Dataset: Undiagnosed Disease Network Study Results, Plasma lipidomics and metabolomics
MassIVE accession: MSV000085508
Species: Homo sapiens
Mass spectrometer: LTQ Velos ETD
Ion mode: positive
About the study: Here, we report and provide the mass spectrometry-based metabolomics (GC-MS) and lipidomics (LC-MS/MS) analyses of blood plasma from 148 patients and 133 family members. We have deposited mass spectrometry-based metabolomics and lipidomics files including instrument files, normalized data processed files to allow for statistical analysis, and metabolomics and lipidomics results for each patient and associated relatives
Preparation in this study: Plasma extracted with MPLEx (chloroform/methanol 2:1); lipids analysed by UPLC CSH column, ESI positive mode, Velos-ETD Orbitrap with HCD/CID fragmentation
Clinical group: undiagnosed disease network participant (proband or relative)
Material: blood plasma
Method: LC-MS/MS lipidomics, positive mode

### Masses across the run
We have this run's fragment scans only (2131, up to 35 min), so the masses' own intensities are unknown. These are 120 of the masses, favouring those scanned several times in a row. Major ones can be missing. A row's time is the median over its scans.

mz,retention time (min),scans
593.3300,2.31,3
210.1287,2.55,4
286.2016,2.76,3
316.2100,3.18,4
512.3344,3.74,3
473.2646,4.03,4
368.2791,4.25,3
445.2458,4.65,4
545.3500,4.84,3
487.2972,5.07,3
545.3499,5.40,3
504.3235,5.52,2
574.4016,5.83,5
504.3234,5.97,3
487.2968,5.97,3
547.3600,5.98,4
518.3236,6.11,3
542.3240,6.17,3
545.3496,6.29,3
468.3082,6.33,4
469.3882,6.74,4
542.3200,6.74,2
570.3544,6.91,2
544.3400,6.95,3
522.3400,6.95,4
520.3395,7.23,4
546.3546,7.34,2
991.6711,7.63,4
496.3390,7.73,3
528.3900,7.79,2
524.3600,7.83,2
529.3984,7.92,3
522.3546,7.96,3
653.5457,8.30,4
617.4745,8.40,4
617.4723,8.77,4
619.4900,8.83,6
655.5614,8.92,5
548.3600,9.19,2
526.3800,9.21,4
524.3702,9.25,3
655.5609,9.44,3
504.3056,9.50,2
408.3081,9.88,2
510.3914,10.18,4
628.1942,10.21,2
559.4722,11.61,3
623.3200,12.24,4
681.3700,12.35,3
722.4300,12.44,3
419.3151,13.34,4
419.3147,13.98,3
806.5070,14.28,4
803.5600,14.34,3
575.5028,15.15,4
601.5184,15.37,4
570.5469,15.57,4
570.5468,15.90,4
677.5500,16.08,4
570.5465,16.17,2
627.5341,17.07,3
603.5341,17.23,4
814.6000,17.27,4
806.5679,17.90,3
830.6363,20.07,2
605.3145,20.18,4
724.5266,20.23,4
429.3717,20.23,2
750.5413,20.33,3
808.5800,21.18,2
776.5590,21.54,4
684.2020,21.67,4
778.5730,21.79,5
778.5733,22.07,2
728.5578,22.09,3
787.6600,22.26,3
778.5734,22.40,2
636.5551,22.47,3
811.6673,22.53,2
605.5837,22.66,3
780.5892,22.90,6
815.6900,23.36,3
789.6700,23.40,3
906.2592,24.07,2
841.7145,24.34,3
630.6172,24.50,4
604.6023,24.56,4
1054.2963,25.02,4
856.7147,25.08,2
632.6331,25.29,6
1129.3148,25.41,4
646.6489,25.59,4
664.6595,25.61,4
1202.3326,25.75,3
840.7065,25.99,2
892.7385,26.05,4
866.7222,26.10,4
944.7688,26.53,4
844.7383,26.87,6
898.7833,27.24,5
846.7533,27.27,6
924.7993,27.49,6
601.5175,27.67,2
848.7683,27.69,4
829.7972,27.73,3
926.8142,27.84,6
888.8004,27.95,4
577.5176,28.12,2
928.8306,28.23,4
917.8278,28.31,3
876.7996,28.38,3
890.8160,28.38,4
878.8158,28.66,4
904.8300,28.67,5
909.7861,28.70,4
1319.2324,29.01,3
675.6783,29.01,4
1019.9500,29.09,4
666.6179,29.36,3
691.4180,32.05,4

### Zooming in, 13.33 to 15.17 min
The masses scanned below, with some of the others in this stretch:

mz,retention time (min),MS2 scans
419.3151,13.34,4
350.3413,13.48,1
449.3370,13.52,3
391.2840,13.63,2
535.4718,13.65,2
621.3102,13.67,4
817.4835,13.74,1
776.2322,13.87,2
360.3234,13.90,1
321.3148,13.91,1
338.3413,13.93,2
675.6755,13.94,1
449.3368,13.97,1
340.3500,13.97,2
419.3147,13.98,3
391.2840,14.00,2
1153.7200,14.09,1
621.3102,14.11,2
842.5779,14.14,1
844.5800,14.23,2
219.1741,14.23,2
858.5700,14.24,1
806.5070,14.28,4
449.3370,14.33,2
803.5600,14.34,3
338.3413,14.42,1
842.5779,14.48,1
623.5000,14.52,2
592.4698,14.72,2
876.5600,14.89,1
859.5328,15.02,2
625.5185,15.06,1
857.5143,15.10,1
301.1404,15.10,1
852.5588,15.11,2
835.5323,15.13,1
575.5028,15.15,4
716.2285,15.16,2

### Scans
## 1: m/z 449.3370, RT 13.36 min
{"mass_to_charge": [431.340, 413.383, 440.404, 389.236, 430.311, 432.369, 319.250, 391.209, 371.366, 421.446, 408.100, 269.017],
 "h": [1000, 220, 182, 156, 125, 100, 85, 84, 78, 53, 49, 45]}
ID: Ion formula probably C26H45N2O4+. This scan alone may not settle the call. Some main peaks are unassigned, so the spectrum may be mixed.

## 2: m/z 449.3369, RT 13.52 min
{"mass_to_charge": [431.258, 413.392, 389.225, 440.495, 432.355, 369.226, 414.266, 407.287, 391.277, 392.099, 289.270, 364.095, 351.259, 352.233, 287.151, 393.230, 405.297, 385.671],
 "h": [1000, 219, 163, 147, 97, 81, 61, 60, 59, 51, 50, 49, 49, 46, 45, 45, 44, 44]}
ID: Ion formula probably C26H45N2O4+. This scan alone may not settle the call. Some main peaks are unassigned, so the spectrum may be mixed.

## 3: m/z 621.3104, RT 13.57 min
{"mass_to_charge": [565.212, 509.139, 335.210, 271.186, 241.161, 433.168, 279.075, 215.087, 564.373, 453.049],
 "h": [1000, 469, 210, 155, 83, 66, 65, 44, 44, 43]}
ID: The ion is C33H51O7P2+. This scan alone may not settle the call. Some main peaks are unassigned, so the spectrum may be mixed.

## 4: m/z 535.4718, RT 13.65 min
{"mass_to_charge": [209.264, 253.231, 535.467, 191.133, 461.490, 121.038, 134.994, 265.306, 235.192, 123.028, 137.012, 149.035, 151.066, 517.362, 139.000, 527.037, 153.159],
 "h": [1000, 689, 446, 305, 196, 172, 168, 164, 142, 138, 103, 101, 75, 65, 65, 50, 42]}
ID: The ion is C34H63O4+. This scan alone may not settle the call. Some main peaks are unassigned, so the spectrum may be mixed.

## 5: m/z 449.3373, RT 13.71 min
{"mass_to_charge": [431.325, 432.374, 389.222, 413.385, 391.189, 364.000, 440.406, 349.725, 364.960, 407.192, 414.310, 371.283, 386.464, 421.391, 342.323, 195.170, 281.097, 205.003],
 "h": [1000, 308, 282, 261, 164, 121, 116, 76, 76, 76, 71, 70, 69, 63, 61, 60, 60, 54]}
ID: Ion formula probably C26H45N2O4+. Some main peaks are unassigned, so the spectrum may be mixed.

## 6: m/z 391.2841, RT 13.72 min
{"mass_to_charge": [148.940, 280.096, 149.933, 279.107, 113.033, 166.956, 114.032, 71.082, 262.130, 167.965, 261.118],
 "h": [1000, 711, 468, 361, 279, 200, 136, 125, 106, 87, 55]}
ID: Ion formula probably C24H39O4+. This scan alone may not settle the call. Some main peaks are unassigned, so the spectrum may be mixed.

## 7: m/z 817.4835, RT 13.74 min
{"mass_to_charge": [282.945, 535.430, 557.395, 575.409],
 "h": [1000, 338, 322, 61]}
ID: Ion C40H75NaO13P+, likely [M+Na]+ of C40H75O13P; structure open. This scan alone may not settle the call. (p = 0.86).
Peak formulas, by exact mass: 575.409 C31H60O7P+ | 557.395 C29H59NaO6P+ | 535.430 C33H60O3P+ | 282.945 C4H5NaO11P+

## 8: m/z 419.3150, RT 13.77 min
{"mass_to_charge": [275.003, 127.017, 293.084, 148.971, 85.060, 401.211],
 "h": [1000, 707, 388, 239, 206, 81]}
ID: The ion is C26H43O4+. This scan alone may not settle the call. Some main peaks are unassigned, so the spectrum may be mixed.

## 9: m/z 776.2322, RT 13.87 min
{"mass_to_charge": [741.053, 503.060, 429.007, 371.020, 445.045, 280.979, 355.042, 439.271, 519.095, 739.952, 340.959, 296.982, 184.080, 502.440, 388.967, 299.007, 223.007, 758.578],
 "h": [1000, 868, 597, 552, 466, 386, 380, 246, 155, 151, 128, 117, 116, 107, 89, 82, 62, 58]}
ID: Likely siloxane background ion. This scan alone may not settle the call. (p = 0.93)

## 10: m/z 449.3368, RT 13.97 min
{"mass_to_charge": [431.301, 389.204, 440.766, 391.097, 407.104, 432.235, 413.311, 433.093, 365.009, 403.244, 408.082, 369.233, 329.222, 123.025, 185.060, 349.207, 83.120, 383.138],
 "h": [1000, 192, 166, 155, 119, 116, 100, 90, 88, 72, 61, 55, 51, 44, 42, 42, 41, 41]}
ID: Ion formula probably C26H45N2O4+.

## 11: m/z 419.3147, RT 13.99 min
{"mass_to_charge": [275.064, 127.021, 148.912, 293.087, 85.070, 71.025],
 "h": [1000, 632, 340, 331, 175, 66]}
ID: The ion is C26H43O4+. This scan alone may not settle the call. Some main peaks are unassigned, so the spectrum may be mixed.

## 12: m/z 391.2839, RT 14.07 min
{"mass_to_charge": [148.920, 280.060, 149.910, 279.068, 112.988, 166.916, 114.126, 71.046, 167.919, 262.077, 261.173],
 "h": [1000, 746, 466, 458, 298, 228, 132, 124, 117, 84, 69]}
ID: Ion formula probably C24H39O4+. This scan alone may not settle the call. Some main peaks are unassigned, so the spectrum may be mixed.

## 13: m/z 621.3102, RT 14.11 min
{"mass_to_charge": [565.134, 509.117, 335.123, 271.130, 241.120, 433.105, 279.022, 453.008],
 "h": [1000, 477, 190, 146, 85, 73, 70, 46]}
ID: The ion is C33H51O7P2+. This scan alone may not settle the call. Some main peaks are unassigned, so the spectrum may be mixed.

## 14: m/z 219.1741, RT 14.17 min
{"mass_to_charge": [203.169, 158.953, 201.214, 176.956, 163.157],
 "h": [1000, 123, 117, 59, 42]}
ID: Ion formula probably C15H23O+. This scan alone may not settle the call. Some main peaks are unassigned, so the spectrum may be mixed.

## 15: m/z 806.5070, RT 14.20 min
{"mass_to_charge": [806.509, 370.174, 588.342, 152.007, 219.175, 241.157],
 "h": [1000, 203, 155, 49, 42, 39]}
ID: Tentatively CC(C)Cc1cc(Cn2c(=O)n(Cc3cc(CC(C)C)c(O)c(C(C)(C)C)c3)c(=O)n(Cc3cc(CC(C)C)c(O)c(C(C)(C)C)c3)c2=O)cc(C(C)(C)C)c1O or a related isomer (C48H69N3O6, [M+Na]+). (p = 0.51). Class: Benzene and substituted derivatives.
Peak formulas, by exact mass: 806.509 C48H69N3NaO6+ precursor | 588.342 C33H47N3NaO5+ | 370.174 C18H25N3NaO4+ | 241.157 C15H22NaO+ | 219.175 C15H23O+ | 152.007 C3H3N3NaO3+

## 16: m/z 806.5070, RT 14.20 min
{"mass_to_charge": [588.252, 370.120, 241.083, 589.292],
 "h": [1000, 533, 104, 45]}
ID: Ion formula probably C48H69N3NaO6+. This scan alone may not settle the call. Some main peaks are unassigned, so the spectrum may be mixed.

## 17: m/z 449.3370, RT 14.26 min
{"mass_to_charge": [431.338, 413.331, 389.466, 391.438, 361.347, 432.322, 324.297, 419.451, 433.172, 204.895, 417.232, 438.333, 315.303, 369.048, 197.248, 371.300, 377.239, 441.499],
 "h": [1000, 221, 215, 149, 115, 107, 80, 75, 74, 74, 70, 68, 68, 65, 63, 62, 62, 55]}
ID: Ion formula probably C26H45N2O4+. This scan alone may not settle the call. Some main peaks are unassigned, so the spectrum may be mixed.

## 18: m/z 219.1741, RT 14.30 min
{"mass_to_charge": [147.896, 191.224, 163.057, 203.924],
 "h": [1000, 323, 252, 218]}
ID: Ion formula probably C15H23O+. This scan alone may not settle the call. Some main peaks are unassigned, so the spectrum may be mixed.

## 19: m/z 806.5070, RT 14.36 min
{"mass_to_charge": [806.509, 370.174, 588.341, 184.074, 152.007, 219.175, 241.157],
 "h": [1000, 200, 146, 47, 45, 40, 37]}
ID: Tentatively CC(C)Cc1cc(Cn2c(=O)n(Cc3cc(CC(C)C)c(O)c(C(C)(C)C)c3)c(=O)n(Cc3cc(CC(C)C)c(O)c(C(C)(C)C)c3)c2=O)cc(C(C)(C)C)c1O or a related isomer (C48H69N3O6, [M+Na]+). (p = 0.51). Class: Benzene and substituted derivatives.
Peak formulas, by exact mass: 806.509 C48H69N3NaO6+ precursor | 588.341 C33H47N3NaO5+ | 370.174 C18H25N3NaO4+ | 241.157 C15H22NaO+ | 219.175 C15H23O+ | 152.007 C3H3N3NaO3+

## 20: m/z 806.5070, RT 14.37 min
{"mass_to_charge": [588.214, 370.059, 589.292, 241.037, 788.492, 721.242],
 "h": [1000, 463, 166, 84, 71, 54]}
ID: Ion formula probably C48H69N3NaO6+. This scan alone may not settle the call. Some main peaks are unassigned, so the spectrum may be mixed.

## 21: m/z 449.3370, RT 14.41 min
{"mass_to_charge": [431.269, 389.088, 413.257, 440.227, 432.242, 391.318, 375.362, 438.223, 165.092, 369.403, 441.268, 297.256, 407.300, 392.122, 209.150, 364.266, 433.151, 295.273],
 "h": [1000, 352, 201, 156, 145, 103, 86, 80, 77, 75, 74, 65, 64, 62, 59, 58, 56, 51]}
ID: Ion formula probably C26H45N2O4+. This scan alone may not settle the call. Some main peaks are unassigned, so the spectrum may be mixed.

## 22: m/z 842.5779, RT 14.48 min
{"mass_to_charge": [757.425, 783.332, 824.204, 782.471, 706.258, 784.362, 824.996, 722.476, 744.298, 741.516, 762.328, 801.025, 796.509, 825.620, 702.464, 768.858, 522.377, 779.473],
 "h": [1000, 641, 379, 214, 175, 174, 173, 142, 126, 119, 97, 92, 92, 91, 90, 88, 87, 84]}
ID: Ion formula probably C50H76N5O6+. Another ion of the same compound would help confirm this. Some main peaks are unassigned, so the spectrum may be mixed.

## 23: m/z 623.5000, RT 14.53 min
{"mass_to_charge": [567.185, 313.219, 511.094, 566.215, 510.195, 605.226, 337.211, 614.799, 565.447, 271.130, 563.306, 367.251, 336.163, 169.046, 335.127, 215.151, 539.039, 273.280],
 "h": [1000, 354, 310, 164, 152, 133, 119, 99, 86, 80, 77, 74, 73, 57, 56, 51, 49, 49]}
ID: The ion is C41H67O4+. This scan alone may not settle the call. Some main peaks are unassigned, so the spectrum may be mixed.

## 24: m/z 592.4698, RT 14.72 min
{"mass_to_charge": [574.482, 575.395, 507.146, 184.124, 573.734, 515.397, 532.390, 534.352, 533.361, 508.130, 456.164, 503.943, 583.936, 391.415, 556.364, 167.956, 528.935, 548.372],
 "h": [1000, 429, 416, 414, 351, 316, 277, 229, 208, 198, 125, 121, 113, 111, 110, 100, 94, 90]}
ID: The ion is C32H67NO6P+. This scan alone may not settle the call. Some main peaks are unassigned, so the spectrum may be mixed.

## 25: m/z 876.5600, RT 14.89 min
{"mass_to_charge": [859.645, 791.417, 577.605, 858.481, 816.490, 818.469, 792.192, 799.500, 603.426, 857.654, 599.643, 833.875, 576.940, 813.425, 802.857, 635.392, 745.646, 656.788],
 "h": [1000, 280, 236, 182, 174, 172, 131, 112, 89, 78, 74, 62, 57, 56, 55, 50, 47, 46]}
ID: Ion formula probably C45H83NO13P+. This scan alone may not settle the call. Some main peaks are unassigned, so the spectrum may be mixed.

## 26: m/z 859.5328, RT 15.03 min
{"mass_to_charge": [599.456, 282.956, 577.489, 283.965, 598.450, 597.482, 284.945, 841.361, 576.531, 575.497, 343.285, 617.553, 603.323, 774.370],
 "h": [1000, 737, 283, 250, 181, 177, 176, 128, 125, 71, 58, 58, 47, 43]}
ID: Ion formula probably C45H80O13P+. This scan alone may not settle the call.

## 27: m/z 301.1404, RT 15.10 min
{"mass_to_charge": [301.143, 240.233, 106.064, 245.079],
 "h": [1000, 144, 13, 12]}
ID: Ion formula probably C16H22NaO4+.

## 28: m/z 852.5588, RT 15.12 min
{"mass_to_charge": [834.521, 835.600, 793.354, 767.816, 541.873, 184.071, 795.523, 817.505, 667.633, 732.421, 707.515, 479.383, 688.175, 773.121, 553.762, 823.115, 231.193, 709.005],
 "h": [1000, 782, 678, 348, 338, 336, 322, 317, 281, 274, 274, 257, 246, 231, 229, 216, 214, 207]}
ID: Ion formula probably C43H83NO13P+. Another ion of the same compound would help confirm this.

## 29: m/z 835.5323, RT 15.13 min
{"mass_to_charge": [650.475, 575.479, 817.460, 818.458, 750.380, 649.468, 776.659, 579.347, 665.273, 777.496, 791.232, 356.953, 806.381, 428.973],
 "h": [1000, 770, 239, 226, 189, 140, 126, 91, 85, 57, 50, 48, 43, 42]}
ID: Ion formula probably C48H76NaO10+. This scan alone may not settle the call. (p = 0.74).
Peak formulas, by exact mass: 649.468 C38H65O8+ | 575.479 C38H64NaO2+

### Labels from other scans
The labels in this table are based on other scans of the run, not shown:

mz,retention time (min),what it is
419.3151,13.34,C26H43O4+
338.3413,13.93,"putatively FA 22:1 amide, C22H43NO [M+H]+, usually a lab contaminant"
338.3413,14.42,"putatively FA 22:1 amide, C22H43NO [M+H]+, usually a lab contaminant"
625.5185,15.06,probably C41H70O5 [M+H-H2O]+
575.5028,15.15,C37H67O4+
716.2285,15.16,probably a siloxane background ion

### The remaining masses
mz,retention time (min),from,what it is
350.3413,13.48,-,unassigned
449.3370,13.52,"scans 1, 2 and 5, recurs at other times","tentatively C26H45N2O4+ (the spectrum may be mixed) (perhaps background, or a peak's tail)"
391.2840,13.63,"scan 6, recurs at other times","tentatively C24H39O4+ (the spectrum may be mixed) (perhaps background, or a peak's tail)"
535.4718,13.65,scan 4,probably C34H63O4+ (the spectrum may be mixed)
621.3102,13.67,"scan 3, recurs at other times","probably C33H51O7P2+ (the spectrum may be mixed) (perhaps background, or a peak's tail)"
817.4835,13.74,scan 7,probably C40H75O13P [M+Na]+
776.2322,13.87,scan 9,probably a siloxane background ion
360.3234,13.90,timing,"probably [M+Na]+ of the molecule that gives 338.3413 (putatively FA 22:1 amide), usually a lab contaminant"
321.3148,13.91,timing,"probably [M+H-NH3]+ of the molecule that gives 338.3413 (putatively FA 22:1 amide), usually a lab contaminant"
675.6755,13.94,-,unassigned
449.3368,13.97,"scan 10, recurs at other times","tentatively C26H45N2O4+ (perhaps background, or a peak's tail)"
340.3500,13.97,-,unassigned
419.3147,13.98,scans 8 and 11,probably C26H43O4+ (the spectrum may be mixed)
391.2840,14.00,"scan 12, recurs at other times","tentatively C24H39O4+ (the spectrum may be mixed) (perhaps background, or a peak's tail)"
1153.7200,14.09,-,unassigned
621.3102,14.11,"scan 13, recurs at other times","probably C33H51O7P2+ (the spectrum may be mixed) (perhaps background, or a peak's tail)"
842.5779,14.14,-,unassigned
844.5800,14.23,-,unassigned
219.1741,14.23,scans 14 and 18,tentatively C15H23O+ (the spectrum may be mixed)
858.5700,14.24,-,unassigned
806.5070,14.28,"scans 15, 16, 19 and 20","tentatively CC(C)Cc1cc(Cn2c(=O)n(Cc3cc(CC(C)C)c(O)c(C(C)(C)C)c3)c(=O)n(Cc3cc(CC(C)C)c(O)c(C(C)(C)C)c3)c2=O)cc(C(C)(C)C)c1O or an isomer, C48H69N3O6 [M+Na]+, usually a lab contaminant"
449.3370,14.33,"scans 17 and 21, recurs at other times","tentatively C26H45N2O4+ (the spectrum may be mixed) (perhaps background, or a peak's tail)"
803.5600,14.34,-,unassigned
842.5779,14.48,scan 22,tentatively C50H76N5O6+ (the spectrum may be mixed)
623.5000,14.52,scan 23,probably C41H67O4+ (the spectrum may be mixed)
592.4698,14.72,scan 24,probably C32H67NO6P+ (the spectrum may be mixed)
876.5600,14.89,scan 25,tentatively C45H83NO13P+ (the spectrum may be mixed)
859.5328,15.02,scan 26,tentatively C45H80O13P+
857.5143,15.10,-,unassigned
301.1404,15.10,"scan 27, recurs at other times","tentatively C16H22NaO4+ (perhaps background, or a peak's tail)"
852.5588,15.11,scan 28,tentatively C43H83NO13P+
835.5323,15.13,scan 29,tentatively C48H76NaO10+

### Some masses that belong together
- At 13.93 min, 3 masses probably come from one molecule, putatively FA 22:1 amide (C22H43NO), usually a lab contaminant: 338.3413 [M+H]+, 360.3234 [M+Na]+ and 321.3148 [M+H-NH3]+.